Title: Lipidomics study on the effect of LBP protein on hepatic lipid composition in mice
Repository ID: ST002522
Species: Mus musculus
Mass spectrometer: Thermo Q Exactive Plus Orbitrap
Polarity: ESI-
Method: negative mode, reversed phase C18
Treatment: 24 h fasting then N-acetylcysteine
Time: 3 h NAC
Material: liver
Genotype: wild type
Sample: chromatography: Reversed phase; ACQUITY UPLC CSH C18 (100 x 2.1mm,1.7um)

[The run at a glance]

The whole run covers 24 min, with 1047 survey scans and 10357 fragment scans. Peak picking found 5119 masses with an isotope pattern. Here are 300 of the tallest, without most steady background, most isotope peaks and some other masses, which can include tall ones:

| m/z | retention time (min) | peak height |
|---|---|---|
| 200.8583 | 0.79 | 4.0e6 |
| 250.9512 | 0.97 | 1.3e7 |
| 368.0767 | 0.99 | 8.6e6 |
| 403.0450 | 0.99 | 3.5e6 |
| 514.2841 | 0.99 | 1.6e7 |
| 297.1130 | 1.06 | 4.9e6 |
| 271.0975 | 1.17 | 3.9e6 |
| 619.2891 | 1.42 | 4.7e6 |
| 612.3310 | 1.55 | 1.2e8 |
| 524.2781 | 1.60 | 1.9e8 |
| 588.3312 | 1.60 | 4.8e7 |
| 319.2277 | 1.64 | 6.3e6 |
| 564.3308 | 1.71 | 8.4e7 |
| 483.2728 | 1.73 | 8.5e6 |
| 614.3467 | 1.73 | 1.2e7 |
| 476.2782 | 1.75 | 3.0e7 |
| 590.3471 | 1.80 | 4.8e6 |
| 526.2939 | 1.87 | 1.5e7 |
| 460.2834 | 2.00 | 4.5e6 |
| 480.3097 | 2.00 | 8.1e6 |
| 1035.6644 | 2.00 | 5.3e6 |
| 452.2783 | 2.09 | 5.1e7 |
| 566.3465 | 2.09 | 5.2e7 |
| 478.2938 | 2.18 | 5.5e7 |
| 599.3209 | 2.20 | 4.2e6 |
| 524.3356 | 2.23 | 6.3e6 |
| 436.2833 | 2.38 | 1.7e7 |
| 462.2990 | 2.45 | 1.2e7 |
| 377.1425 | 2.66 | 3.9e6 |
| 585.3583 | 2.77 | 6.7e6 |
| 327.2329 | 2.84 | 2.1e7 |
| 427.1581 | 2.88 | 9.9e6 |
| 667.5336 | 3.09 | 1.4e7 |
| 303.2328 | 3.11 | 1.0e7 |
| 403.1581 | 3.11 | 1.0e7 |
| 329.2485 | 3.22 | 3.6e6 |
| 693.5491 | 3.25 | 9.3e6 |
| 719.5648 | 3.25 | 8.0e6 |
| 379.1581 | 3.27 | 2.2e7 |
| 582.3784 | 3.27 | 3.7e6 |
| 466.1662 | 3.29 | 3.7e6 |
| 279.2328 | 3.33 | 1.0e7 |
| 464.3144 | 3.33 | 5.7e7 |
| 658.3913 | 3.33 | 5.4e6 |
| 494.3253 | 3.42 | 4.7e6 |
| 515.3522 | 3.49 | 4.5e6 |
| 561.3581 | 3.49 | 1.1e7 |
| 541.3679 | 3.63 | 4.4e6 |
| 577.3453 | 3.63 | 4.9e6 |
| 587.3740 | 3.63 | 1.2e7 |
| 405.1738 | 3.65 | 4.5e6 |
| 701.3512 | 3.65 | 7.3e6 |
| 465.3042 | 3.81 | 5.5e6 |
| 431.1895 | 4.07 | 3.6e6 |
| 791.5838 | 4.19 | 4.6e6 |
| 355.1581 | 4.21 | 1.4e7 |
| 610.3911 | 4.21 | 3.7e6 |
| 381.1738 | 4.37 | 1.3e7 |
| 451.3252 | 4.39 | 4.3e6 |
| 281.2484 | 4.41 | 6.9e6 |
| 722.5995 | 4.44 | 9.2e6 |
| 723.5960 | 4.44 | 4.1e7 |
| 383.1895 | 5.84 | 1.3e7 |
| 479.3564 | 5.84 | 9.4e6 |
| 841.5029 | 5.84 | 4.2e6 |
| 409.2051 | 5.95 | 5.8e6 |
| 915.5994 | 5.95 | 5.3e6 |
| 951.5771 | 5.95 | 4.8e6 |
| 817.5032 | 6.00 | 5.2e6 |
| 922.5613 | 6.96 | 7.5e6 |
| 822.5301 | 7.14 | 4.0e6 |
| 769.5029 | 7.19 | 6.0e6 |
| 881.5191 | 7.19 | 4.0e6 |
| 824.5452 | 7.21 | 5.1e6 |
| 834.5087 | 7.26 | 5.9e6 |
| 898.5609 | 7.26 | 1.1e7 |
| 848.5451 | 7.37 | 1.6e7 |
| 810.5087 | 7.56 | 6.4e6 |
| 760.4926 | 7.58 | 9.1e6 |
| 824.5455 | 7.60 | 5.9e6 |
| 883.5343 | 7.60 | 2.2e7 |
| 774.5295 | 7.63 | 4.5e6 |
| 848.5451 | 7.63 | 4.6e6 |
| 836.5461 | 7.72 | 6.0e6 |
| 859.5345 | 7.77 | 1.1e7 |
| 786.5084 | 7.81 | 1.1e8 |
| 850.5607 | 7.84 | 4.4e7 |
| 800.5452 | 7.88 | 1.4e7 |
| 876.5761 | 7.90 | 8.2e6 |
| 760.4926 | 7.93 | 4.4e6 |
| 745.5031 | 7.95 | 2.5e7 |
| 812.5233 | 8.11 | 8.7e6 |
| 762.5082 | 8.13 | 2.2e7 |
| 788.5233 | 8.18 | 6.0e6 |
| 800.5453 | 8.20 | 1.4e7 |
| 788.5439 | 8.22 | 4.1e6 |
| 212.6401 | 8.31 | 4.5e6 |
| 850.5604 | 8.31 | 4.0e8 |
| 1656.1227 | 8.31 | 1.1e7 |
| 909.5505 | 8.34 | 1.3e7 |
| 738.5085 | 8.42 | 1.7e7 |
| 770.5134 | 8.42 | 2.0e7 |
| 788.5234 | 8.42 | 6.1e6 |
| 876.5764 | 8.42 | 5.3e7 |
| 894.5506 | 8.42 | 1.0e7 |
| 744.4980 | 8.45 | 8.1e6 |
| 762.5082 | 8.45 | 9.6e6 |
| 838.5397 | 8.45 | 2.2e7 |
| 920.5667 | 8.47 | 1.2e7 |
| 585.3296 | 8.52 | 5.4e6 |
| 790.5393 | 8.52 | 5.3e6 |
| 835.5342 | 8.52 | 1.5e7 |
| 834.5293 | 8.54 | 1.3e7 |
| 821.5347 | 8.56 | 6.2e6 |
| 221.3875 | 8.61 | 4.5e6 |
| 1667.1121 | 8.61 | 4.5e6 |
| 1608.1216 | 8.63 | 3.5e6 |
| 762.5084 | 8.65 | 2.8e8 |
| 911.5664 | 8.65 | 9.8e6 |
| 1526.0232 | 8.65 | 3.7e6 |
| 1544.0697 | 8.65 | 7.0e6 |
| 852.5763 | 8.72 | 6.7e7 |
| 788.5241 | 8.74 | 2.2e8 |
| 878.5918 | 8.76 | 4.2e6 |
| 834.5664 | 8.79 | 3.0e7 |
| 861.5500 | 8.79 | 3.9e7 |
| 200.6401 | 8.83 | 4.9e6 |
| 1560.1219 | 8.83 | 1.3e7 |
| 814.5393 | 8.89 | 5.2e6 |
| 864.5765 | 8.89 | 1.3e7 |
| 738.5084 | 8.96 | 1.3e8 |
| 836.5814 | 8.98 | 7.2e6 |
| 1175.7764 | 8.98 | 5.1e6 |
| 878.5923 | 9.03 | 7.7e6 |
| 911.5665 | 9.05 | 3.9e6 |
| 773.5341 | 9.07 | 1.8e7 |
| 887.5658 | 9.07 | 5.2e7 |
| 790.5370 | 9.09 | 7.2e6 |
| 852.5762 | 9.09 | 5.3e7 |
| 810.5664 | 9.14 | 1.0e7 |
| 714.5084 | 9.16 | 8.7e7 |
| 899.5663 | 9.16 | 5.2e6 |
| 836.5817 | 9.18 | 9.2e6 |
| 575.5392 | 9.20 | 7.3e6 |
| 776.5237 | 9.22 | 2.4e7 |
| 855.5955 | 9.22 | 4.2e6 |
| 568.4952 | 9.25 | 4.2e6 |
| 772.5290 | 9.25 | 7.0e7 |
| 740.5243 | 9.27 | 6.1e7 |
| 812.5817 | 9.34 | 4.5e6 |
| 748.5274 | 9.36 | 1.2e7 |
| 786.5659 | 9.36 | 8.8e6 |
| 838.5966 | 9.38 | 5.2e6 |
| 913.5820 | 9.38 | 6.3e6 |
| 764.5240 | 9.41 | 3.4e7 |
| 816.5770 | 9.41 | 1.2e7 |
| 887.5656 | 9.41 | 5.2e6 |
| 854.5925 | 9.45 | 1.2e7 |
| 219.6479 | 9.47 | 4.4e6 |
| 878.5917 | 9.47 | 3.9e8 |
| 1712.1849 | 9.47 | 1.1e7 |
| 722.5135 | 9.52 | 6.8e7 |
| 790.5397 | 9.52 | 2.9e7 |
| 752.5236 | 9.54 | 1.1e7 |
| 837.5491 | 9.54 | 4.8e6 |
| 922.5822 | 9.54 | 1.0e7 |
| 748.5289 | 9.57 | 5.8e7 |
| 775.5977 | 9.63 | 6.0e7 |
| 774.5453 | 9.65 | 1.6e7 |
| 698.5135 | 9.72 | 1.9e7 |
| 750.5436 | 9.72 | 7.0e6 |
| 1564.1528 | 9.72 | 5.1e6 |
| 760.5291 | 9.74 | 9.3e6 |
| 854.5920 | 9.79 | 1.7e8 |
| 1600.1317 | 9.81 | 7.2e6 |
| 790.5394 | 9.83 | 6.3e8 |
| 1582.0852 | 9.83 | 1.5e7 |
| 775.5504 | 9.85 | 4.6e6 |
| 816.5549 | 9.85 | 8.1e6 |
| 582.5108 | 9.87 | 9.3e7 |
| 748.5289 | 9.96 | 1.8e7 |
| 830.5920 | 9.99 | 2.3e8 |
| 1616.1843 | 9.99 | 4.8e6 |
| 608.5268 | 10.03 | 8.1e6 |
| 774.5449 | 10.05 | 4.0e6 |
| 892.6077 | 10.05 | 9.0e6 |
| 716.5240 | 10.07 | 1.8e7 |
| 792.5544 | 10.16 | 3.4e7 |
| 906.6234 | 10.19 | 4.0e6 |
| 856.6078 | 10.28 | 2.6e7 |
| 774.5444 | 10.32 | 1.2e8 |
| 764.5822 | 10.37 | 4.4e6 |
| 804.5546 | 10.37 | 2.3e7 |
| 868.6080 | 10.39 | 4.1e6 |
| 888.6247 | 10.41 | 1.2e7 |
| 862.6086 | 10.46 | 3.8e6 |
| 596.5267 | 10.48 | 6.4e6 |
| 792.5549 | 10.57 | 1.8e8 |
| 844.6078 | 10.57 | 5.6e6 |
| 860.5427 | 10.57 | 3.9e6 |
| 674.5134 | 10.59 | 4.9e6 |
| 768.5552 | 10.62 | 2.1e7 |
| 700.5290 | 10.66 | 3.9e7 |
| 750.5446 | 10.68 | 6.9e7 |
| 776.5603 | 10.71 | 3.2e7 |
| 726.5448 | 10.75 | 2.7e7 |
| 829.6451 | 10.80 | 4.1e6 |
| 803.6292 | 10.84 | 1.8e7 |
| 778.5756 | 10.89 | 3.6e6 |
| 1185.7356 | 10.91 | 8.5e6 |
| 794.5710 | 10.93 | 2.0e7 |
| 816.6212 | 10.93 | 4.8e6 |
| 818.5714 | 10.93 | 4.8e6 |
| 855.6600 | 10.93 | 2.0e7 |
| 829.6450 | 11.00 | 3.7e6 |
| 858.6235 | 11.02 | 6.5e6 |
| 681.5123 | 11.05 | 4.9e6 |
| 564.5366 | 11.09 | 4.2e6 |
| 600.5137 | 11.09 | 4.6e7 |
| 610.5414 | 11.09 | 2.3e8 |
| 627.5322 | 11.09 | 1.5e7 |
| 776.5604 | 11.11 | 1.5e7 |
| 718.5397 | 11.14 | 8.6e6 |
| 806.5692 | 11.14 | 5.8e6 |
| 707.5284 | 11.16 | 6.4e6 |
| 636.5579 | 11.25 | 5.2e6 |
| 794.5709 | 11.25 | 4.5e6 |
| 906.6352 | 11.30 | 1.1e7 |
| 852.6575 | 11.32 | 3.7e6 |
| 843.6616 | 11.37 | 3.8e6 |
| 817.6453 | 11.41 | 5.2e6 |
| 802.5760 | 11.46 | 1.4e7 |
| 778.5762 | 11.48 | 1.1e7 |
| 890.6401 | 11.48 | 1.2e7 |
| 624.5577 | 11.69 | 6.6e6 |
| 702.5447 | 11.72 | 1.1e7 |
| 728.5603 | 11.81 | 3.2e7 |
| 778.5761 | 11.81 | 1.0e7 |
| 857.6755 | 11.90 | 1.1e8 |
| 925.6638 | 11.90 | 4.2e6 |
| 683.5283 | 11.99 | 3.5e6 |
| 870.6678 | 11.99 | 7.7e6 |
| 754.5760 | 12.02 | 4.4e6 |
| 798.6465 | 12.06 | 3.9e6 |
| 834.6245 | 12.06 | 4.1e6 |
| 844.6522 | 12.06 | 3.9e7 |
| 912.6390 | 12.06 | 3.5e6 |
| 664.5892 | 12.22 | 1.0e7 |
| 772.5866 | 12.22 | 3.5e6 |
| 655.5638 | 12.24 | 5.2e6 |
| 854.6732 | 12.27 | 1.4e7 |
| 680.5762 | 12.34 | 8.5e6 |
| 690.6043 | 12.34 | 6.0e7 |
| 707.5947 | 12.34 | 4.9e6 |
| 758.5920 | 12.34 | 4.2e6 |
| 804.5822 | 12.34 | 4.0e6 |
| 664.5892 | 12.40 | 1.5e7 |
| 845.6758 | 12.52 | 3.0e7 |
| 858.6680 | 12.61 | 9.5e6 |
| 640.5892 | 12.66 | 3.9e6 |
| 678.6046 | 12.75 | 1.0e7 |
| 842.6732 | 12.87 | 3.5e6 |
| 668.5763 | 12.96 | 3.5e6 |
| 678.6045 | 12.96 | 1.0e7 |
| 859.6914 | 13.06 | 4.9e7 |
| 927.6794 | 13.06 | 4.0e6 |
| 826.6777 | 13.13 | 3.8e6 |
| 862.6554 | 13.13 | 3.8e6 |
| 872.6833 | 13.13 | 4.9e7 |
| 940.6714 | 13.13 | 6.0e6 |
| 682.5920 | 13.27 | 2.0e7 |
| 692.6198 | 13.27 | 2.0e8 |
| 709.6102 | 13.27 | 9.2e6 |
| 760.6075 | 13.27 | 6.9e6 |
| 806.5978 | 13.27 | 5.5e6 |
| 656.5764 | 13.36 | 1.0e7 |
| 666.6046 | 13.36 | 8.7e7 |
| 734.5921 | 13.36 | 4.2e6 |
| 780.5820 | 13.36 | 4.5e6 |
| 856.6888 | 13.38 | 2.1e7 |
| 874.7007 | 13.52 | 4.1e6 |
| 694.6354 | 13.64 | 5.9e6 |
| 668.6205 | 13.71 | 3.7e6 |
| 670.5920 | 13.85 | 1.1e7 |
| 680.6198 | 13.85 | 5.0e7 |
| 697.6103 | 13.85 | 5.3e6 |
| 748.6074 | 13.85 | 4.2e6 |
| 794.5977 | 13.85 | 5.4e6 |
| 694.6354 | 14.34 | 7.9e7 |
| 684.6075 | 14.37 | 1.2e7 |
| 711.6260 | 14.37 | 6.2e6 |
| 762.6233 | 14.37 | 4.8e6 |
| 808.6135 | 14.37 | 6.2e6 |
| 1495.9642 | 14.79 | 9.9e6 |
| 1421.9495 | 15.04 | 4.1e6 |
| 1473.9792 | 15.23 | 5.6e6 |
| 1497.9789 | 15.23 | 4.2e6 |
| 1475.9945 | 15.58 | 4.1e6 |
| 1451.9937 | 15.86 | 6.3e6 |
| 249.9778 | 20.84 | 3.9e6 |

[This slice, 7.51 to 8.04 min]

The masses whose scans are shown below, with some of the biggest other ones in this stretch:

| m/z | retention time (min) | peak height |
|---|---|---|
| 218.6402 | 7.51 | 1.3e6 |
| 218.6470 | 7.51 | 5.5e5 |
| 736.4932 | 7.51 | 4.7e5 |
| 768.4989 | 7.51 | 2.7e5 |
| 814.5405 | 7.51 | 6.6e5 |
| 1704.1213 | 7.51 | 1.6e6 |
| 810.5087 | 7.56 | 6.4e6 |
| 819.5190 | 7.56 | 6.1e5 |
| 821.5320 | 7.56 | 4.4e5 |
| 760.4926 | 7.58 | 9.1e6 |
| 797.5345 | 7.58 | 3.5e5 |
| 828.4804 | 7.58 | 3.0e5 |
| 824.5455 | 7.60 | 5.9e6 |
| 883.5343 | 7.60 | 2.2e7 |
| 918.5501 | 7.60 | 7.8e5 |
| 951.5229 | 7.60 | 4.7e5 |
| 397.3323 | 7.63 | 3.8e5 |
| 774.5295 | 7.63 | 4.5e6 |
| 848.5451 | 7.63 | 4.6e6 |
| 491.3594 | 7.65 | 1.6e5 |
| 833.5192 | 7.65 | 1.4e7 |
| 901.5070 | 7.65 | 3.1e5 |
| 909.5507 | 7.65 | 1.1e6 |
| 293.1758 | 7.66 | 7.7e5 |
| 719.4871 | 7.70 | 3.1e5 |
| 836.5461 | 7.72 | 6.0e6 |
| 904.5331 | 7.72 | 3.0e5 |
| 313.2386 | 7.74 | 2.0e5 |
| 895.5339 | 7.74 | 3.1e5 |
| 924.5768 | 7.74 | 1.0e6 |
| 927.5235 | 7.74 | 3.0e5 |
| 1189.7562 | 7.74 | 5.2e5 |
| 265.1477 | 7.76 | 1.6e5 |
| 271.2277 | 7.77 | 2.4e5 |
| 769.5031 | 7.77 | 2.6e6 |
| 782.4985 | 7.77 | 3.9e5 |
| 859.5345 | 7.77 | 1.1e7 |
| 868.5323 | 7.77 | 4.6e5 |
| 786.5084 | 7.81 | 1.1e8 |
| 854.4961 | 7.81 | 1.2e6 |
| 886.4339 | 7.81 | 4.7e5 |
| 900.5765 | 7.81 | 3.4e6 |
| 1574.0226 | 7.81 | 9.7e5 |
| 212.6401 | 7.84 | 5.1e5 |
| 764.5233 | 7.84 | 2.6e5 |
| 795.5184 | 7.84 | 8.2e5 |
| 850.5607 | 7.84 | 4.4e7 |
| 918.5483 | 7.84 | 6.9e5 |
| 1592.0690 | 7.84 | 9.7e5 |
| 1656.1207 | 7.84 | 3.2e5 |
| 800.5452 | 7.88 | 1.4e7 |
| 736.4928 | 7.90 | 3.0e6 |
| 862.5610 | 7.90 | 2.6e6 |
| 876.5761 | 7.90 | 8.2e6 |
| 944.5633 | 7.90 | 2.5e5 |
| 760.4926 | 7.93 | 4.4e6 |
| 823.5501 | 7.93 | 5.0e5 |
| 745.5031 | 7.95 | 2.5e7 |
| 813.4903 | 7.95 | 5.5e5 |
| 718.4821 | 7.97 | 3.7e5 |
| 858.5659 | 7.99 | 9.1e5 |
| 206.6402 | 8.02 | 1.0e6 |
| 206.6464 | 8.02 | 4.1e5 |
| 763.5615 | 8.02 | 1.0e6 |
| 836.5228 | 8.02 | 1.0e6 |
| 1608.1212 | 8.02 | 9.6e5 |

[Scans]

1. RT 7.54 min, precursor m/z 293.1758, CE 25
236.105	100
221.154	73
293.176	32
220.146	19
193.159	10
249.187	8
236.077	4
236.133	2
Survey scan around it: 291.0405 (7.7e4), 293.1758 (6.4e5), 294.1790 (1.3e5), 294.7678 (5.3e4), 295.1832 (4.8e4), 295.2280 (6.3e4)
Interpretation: Composition C17H25O4-; not identified further. Confidence 1.00.
Peaks:
193.159 = C13H21O-
220.146 = C14H20O2-•
221.154 = C14H21O2- (C3H4O2 lost)
236.105 = C13H16O4-•
249.187 = C16H25O2- (CO2 lost)
293.176 = C17H25O4- (precursor)

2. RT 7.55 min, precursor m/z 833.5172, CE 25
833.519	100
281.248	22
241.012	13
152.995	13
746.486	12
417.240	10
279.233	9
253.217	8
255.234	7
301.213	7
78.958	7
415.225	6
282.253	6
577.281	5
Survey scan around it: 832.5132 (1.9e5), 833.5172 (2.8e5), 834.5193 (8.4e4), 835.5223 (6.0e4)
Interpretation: Level 3: PI 34:2 | C43H79O13P | [M-H]-.
Peaks:
152.995 = C3H6O5P-
241.012 = C6H10O8P-
253.217 = C16H29O2-
255.234 = C16H31O2-
279.233 = C18H31O2-
281.248 = C18H33O2-
415.225 = C21H36O6P-
417.240 = C21H38O6P-
833.519 = C43H78O13P- (precursor)

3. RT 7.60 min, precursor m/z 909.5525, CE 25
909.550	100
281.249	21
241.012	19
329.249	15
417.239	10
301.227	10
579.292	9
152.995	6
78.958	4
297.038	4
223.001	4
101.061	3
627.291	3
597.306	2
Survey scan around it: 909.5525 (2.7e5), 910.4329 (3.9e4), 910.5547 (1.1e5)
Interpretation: [M-H]- of PI 18:1_22:5, C49H83O13P (rule-based lipid annotation).
Peaks:
101.061 = C5H9O2-
152.995 = C3H6O5P-
223.001 = C6H8O7P-
241.012 = C6H10O8P-
281.249 = C18H33O2-
297.038 = C9H14O9P-
329.249 = C22H33O2-
909.550 = C49H82O13P- (precursor)

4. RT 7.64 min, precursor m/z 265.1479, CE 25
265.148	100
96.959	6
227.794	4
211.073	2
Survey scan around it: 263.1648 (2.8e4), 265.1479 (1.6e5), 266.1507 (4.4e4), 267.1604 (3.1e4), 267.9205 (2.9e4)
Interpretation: Likely inorganic or metal-containing ion. A better scan would help confirm this. Confidence 0.78.

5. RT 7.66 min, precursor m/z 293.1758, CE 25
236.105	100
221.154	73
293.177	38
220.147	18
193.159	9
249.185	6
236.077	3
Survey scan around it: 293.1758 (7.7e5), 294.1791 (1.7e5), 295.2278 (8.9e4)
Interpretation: Composition C17H25O4-; not identified further. Confidence 1.00.
Peaks:
193.159 = C13H21O-
220.147 = C14H20O2-•
221.154 = C14H21O2- (C3H4O2 lost)
236.105 = C13H16O4-•
249.185 = C16H25O2- (CO2 lost)
293.177 = C17H25O4- (precursor)

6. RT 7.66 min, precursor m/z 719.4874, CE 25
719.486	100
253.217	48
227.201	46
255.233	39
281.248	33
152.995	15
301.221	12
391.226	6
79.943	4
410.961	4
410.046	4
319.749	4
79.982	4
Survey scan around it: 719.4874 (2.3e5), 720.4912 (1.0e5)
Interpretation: [M-H]- of PG 32:1, C38H73O10P (rule-based lipid annotation). Only the total of carbons and double bonds is known.
Peaks:
152.995 = C3H6O5P-
227.201 = C14H27O2-
253.217 = C16H29O2-
255.233 = C16H31O2-
281.248 = C18H33O2-
391.226 = C19H36O6P-
719.486 = C38H72O10P- (precursor)

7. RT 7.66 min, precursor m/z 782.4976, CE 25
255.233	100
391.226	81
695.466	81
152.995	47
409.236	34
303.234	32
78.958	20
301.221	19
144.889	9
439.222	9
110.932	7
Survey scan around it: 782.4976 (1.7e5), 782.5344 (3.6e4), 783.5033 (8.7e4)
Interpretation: phosphatidylserine; PS 16:0_20:4; C42H74NO10P; [M-H]-.
Peaks:
152.995 = C3H6O5P-
255.233 = C16H31O2-
391.226 = C19H36O6P-
409.236 = C19H38O7P-
695.466 = C39H68O8P- (C3H5NO2 lost)

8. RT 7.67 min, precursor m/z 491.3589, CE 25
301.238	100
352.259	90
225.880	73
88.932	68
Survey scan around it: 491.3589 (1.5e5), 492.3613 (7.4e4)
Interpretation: Ion formula probably C26H51O8-. A better scan would help confirm this. Some main peaks are unassigned, so the spectrum may be mixed.

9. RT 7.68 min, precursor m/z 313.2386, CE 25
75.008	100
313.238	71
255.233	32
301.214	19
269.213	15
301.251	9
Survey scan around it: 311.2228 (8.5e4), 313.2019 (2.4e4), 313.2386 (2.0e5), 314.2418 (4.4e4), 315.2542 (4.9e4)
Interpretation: C18H33O4-; most likely C18H34O4 as [M-H]-. No structure assigned.

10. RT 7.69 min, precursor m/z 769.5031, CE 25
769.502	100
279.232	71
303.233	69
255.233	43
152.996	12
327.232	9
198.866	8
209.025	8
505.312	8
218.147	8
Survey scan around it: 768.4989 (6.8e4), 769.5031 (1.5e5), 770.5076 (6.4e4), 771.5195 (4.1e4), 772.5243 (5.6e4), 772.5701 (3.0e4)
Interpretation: Fragments are those of a phosphatidylglycerol (or its isomer BMP). Mass fits PG 36:4, C42H75O10P, as [M-H]-.
Peaks:
152.996 = C3H6O5P-
255.233 = C16H31O2-
279.232 = C18H31O2-
303.233 = C20H31O2-
327.232 = C22H31O2-
769.502 = C42H74O10P- (precursor)

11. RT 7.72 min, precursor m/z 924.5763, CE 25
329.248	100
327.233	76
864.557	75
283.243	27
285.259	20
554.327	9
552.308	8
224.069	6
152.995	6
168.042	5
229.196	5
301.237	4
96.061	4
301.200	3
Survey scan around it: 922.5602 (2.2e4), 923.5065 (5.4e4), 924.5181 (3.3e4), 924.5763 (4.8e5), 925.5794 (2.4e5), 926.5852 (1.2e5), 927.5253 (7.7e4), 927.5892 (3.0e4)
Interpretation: [M+HCOO]- of PC 22:5_22:6, C52H82NO8P (rule-based lipid annotation).
Peaks:
152.995 = C3H6O5P-
168.042 = C4H11NO4P-
224.069 = C7H15NO5P-
229.196 = C17H25-
283.243 = C21H31-
285.259 = C21H33-
327.233 = C22H31O2-
329.248 = C22H33O2-
552.308 = C29H47NO7P-
554.327 = C36H44NO4-
864.557 = C51H79NO8P- (C2H4O2 lost)

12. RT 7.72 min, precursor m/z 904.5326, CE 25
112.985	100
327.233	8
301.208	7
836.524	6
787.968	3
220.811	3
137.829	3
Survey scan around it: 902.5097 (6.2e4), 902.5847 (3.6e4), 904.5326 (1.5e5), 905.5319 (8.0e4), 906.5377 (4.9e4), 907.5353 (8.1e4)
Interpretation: Ion formula probably C47H80NNaO12P-. This ion alone may not settle the call. Confidence 0.54.
Peaks:
112.985 = C2H2NaO4-
327.233 = C22H31O2-

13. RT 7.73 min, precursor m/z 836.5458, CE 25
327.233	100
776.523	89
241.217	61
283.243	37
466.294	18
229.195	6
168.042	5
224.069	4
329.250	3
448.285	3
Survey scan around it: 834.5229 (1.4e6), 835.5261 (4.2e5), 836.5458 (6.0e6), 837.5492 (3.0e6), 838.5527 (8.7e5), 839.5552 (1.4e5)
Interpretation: Fragments are those of a phosphatidylcholine. Mass fits PC 15:0_22:6, C45H78NO8P, as [M+HCOO]-.
Peaks:
168.042 = C4H11NO4P-
229.195 = C17H25-
241.217 = C15H29O2-
283.243 = C21H31-
327.233 = C22H31O2-
466.294 = C22H45NO7P-
776.523 = C44H75NO8P- (C2H4O2 lost)

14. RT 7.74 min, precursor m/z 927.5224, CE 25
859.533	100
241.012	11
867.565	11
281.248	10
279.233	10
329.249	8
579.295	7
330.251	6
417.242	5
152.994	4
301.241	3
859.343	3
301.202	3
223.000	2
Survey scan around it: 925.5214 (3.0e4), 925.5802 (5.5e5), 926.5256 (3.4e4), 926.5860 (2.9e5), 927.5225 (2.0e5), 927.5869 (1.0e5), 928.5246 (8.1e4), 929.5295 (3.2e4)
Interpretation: Ion formula probably C46H81NaO15P-. This ion alone may not settle the call. Confidence 0.82.
Peaks:
152.994 = CH7NaO5P-
279.233 = C18H31O2-
281.248 = C18H33O2-
329.249 = C22H33O2-
417.242 = C28H33O3-

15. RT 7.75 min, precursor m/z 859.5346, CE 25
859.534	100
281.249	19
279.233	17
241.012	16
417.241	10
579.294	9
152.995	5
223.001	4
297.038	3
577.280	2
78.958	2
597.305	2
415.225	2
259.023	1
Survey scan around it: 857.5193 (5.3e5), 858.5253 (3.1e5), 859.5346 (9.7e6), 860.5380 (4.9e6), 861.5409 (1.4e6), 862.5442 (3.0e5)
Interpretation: phosphatidylinositol; PI 18:1_18:2; C45H81O13P; [M-H]-. Double-bond positions are not determined.
Peaks:
152.995 = C3H6O5P-
223.001 = C6H8O7P-
241.012 = C6H10O8P-
259.023 = C6H12O9P-
279.233 = C18H31O2-
281.249 = C18H33O2-
297.038 = C9H14O9P-
415.225 = C21H36O6P-
417.241 = C21H38O6P-
579.294 = C27H48O11P-
597.305 = C27H50O12P-
859.534 = C45H80O13P- (precursor)

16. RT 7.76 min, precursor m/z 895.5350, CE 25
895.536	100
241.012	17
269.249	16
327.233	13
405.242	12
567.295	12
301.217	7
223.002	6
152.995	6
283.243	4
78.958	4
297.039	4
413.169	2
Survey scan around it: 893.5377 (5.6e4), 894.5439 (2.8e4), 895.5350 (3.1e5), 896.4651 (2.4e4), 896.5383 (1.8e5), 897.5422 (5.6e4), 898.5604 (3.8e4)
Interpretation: The fragments point to phosphatidylinositol: PI 17:0_22:6, C48H81O13P, [M-H]-.
Peaks:
152.995 = C3H6O5P-
223.002 = C6H8O7P-
241.012 = C6H10O8P-
283.243 = C21H31-
297.039 = C16H9O6-
301.217 = C20H29O2-
327.233 = C22H31O2-
405.242 = C20H38O6P-
895.536 = C48H80O13P- (precursor)

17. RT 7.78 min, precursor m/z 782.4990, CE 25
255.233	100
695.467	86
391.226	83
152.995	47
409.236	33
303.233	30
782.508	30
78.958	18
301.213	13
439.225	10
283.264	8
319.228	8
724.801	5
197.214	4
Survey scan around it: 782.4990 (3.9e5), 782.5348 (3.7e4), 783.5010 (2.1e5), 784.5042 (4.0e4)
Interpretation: phosphatidylserine; PS 16:0_20:4; C42H74NO10P; [M-H]-. Double-bond positions are not determined.
Peaks:
152.995 = C3H6O5P-
255.233 = C16H31O2-
283.264 = C18H35O2-
303.233 = C20H31O2-
319.228 = C20H31O3-
391.226 = C19H36O6P-
409.236 = C19H38O7P-
439.225 = C23H36O6P-
695.467 = C39H68O8P- (C3H5NO2 lost)

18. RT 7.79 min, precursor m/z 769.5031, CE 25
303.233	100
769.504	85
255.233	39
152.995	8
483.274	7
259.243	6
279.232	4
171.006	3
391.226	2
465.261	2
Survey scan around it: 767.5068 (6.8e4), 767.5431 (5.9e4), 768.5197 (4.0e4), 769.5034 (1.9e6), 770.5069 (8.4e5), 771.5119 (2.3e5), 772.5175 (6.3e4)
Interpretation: Lipid: PG 16:0_20:4 (C42H75O10P, [M-H]-).
Peaks:
152.995 = C3H6O5P-
255.233 = C16H31O2-
259.243 = C19H31-
303.233 = C20H31O2-
769.504 = C42H74O10P- (precursor)

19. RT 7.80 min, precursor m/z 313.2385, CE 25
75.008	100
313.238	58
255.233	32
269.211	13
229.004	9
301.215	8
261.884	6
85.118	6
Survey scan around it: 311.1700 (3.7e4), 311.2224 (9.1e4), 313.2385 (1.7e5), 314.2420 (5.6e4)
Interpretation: C18H33O4-; most likely C18H34O4 as [M-H]-. No structure assigned.

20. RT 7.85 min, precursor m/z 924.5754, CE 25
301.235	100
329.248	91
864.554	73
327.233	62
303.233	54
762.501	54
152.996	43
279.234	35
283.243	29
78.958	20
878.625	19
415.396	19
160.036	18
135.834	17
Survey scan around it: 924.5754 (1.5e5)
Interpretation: [M+HCOO]- of PC 22:5_22:6, C52H82NO8P (rule-based lipid annotation).
Peaks:
78.958 = O3P-
152.996 = C3H6O5P-
283.243 = C21H31-
303.233 = C20H31O2-
327.233 = C22H31O2-
329.248 = C22H33O2-
762.501 = C50H69NO3P-
864.554 = C51H79NO8P- (C2H4O2 lost)

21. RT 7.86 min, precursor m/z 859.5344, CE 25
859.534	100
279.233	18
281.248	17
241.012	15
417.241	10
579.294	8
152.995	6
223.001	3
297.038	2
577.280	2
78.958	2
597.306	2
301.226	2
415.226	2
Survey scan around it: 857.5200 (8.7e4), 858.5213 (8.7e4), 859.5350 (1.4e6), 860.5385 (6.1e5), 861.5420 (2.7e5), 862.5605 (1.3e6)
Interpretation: PI 18:1_18:2, C45H81O13P, [M-H]-; phosphatidylinositol by its class-specific fragments.
Peaks:
152.995 = C3H6O5P-
223.001 = C6H8O7P-
241.012 = C6H10O8P-
279.233 = C18H31O2-
281.248 = C18H33O2-
297.038 = C9H14O9P-
415.226 = C28H31O3-
417.241 = C21H38O6P-
579.294 = C27H48O11P-
859.534 = C45H80O13P- (precursor)

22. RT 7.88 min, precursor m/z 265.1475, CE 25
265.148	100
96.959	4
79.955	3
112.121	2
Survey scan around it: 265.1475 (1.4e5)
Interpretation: Likely inorganic or metal-containing ion. A better scan would help confirm this. Confidence 0.78.

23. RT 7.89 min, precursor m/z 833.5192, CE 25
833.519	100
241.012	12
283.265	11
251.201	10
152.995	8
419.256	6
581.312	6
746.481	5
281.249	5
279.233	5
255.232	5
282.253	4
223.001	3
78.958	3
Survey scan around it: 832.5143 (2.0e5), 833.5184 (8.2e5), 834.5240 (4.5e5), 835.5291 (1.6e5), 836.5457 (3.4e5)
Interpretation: PI 34:2, C43H79O13P, [M-H]-; phosphatidylinositol by its class-specific fragments. Sum composition; the individual chains are not resolved.
Peaks:
152.995 = C3H6O5P-
223.001 = C6H8O7P-
241.012 = C6H10O8P-
251.201 = C16H27O2-
255.232 = C16H31O2-
279.233 = C18H31O2-
283.265 = C18H35O2-
419.256 = C21H40O6P-
833.519 = C43H78O13P- (precursor)

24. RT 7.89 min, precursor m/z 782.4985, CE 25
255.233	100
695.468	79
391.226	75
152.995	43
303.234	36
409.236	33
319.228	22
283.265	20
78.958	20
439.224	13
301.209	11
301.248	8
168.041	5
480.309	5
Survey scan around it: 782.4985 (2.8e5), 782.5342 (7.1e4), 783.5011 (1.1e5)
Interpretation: Lipid: PS 16:0_20:4 (C42H74NO10P, [M-H]-).
Peaks:
152.995 = C3H6O5P-
255.233 = C16H31O2-
283.265 = C18H35O2-
319.228 = C20H31O3-
391.226 = C19H36O6P-
409.236 = C19H38O7P-
439.224 = C23H36O6P-
480.309 = C23H47NO7P-

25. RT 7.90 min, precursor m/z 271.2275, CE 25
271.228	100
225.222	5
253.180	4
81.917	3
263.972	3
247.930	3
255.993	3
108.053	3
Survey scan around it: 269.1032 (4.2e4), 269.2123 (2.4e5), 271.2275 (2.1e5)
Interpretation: Composition C16H31O3-; not identified further. A better scan would help confirm this.

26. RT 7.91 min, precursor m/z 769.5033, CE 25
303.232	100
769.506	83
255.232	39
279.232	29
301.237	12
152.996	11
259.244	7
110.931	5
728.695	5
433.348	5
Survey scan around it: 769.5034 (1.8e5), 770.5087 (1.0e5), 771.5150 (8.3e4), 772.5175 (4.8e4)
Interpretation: Level 3: PG 36:4 | C42H75O10P | [M-H]-.
Peaks:
152.996 = C3H6O5P-
255.232 = C16H31O2-
259.244 = C19H31-
279.232 = C18H31O2-
301.237 = C17H33O4-
303.232 = C20H31O2-
769.506 = C42H74O10P- (precursor)

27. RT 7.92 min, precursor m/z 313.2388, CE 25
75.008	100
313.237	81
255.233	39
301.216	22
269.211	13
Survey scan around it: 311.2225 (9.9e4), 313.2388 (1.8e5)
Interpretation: C18H33O4-; most likely C18H34O4 as [M-H]-. No structure assigned.

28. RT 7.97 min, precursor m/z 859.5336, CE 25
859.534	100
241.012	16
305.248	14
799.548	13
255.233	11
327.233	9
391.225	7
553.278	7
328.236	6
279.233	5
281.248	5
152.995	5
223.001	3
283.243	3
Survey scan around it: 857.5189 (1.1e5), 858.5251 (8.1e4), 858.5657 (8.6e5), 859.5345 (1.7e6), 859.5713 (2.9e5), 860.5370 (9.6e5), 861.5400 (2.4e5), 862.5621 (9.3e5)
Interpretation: Fragments are those of a phosphatidylinositol. Mass fits PI 36:3, C45H81O13P, as [M-H]-.
Peaks:
152.995 = C3H6O5P-
223.001 = C6H8O7P-
241.012 = C6H10O8P-
255.233 = C16H31O2-
279.233 = C18H31O2-
281.248 = C18H33O2-
283.243 = C21H31-
305.248 = C20H33O2-
327.233 = C22H31O2-
391.225 = C19H36O6P-
553.278 = C25H46O11P-
859.534 = C45H80O13P- (precursor)

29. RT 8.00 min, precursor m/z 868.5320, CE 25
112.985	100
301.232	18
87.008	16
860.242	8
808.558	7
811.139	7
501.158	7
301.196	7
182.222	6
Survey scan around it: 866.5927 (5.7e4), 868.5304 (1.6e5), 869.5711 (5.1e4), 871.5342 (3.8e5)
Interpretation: Ion formula probably C44H80NNaO12P-. This ion alone may not settle the call. Confidence 0.75.
Peaks:
112.985 = C2H2NaO4-
301.196 = C23H25-

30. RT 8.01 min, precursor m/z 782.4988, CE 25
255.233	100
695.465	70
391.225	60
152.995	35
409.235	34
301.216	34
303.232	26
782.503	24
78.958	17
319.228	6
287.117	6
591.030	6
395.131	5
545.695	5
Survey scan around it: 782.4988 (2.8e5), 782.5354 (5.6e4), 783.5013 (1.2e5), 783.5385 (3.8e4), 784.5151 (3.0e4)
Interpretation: phosphatidylserine; PS 16:0_20:4; C42H74NO10P; [M-H]-. Double-bond positions are not determined.
Peaks:
78.958 = O3P-
152.995 = C3H6O5P-
255.233 = C16H31O2-
303.232 = C20H31O2-
319.228 = C20H31O3-
391.225 = C19H36O6P-
409.235 = C19H38O7P-
695.465 = C39H68O8P- (C3H5NO2 lost)
782.503 = C42H73NO10P- (precursor)

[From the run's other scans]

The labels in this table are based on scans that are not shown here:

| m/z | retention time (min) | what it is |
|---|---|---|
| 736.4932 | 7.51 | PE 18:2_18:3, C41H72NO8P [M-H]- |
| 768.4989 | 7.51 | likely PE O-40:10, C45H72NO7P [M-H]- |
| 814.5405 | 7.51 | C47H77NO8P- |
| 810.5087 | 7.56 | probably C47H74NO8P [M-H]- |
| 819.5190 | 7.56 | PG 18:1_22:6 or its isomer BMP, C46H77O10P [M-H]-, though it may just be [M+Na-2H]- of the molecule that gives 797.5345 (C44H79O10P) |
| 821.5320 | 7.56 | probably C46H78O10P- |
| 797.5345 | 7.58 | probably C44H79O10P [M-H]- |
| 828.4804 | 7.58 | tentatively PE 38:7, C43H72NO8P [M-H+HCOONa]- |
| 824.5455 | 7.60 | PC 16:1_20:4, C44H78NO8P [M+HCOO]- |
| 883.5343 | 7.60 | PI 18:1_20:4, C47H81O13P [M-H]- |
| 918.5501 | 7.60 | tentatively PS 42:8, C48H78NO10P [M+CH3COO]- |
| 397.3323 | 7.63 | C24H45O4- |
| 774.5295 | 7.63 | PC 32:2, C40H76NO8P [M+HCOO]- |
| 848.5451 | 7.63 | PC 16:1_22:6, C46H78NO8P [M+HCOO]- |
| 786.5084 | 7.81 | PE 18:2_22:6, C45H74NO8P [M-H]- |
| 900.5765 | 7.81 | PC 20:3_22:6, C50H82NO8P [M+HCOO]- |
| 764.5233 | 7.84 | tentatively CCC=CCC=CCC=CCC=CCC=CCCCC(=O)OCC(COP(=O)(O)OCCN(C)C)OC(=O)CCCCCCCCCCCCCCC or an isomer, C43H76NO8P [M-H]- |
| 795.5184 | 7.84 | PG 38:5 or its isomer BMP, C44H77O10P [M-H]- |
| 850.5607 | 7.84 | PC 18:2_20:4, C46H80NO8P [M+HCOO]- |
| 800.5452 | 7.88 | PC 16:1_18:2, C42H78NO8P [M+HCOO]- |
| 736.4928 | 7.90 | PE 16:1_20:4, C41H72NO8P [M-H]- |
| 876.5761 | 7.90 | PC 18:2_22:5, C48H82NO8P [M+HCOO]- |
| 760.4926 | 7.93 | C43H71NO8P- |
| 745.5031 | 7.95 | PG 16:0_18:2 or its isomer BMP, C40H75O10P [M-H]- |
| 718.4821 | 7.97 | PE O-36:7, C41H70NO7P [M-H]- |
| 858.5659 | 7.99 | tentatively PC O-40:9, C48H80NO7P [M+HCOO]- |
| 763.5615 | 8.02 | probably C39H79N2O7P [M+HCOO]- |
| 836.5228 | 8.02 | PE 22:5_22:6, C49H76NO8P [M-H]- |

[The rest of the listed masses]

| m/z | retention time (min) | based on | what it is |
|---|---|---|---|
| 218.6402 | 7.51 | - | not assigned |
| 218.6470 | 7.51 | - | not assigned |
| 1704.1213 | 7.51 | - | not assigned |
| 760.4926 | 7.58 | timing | probably [M-H]- of the molecule that gives 828.4804 (tentatively PE 38:7) |
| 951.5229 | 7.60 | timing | probably [M-H+HCOONa]- of the molecule that gives 883.5343 (PI 18:1_20:4) |
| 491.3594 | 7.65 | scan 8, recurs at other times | tentatively C26H51O8- (the spectrum may be mixed) (perhaps background, or a peak's tail) |
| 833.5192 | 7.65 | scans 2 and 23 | PI 34:2, C43H79O13P [M-H]- |
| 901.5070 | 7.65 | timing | probably [M-H+HCOONa]- of the molecule that gives 833.5192 (PI 34:2) |
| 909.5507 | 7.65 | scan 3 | PI 18:1_22:5, C49H83O13P [M-H]- |
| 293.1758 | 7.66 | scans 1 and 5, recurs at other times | C17H25O4- (perhaps background, or a peak's tail) |
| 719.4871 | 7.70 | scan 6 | PG 32:1 or its isomer BMP, C38H73O10P [M-H]- |
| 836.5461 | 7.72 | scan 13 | PC 15:0_22:6, C45H78NO8P [M+HCOO]- |
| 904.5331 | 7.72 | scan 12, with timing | probably [M+HCOO+HCOONa]- of the molecule that gives 836.5461 (PC 15:0_22:6) |
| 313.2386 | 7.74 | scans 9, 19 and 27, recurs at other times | probably C18H34O4 [M-H]- (perhaps background, or a peak's tail) |
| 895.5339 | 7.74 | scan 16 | PI 17:0_22:6, C48H81O13P [M-H]- |
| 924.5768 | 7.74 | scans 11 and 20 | PC 22:5_22:6, C52H82NO8P [M+HCOO]- |
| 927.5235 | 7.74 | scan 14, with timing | probably [M-H+HCOONa]- of the molecule that gives 859.5345 (PI 18:1_18:2) |
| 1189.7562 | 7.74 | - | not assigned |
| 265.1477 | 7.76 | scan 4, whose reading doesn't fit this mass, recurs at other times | not assigned (perhaps background, or a peak's tail) |
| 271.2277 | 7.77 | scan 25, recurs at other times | probably C16H31O3- (perhaps background, or a peak's tail) |
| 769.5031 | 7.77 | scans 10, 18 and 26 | PG 36:4 or its isomer BMP, C42H75O10P [M-H]- |
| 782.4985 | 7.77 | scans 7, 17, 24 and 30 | PS 16:0_20:4, C42H74NO10P [M-H]- |
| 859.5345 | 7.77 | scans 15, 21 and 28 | PI 18:1_18:2, C45H81O13P [M-H]- |
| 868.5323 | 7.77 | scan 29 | tentatively C44H80NNaO12P- |
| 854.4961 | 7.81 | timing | probably [M-H+HCOONa]- of the molecule that gives 786.5084 (PE 18:2_22:6) |
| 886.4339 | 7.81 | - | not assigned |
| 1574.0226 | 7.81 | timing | probably [2M-H]- of the molecule that gives 786.5084 (PE 18:2_22:6) |
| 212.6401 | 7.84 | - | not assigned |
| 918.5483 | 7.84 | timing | probably [M+HCOO+HCOONa]- of the molecule that gives 850.5607 (PC 18:2_20:4) |
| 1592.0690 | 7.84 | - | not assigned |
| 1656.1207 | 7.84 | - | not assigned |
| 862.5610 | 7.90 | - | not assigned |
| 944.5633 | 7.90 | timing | probably [M+HCOO+HCOONa]- of the molecule that gives 876.5761 (PC 18:2_22:5) |
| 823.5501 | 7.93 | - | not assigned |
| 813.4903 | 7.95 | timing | probably [M-H+HCOONa]- of the molecule that gives 745.5031 (PG 16:0_18:2 or its isomer BMP) |
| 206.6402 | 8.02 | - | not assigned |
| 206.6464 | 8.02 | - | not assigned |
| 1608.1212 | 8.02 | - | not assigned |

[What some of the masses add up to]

- At 7.58 min, 2 masses probably come from one molecule, tentatively PE 38:7 (C43H72NO8P): 828.4804 [M-H+HCOONa]- and 760.4926 [M-H]-.
- At 7.60 min, 2 masses probably come from one molecule, PI 18:1_20:4 (C47H81O13P): 883.5343 [M-H]- and 951.5229 [M-H+HCOONa]-.
- At 7.65 min, 2 masses probably come from one molecule, PI 34:2 (C43H79O13P): 833.5192 [M-H]- and 901.5070 [M-H+HCOONa]-.
- At 7.72 min, 2 masses probably come from one molecule, PC 15:0_22:6 (C45H78NO8P): 836.5461 [M+HCOO]- and 904.5331 [M+HCOO+HCOONa]-.
- At 7.77 min, 2 masses probably come from one molecule, PI 18:1_18:2 (C45H81O13P): 859.5345 [M-H]- and 927.5235 [M-H+HCOONa]-.
- At 7.81 min, 3 masses probably come from one molecule, PE 18:2_22:6 (C45H74NO8P): 786.5084 [M-H]-, 854.4961 [M-H+HCOONa]- and 1574.0226 [2M-H]-.
- At 7.84 min, 2 masses probably come from one molecule, PC 18:2_20:4 (C46H80NO8P): 850.5607 [M+HCOO]- and 918.5483 [M+HCOO+HCOONa]-.
- At 7.90 min, 2 masses probably come from one molecule, PC 18:2_22:5 (C48H82NO8P): 876.5761 [M+HCOO]- and 944.5633 [M+HCOO+HCOONa]-.
- At 7.95 min, 2 masses probably come from one molecule, PG 16:0_18:2 or its isomer BMP (C40H75O10P): 745.5031 [M-H]- and 813.4903 [M-H+HCOONa]-.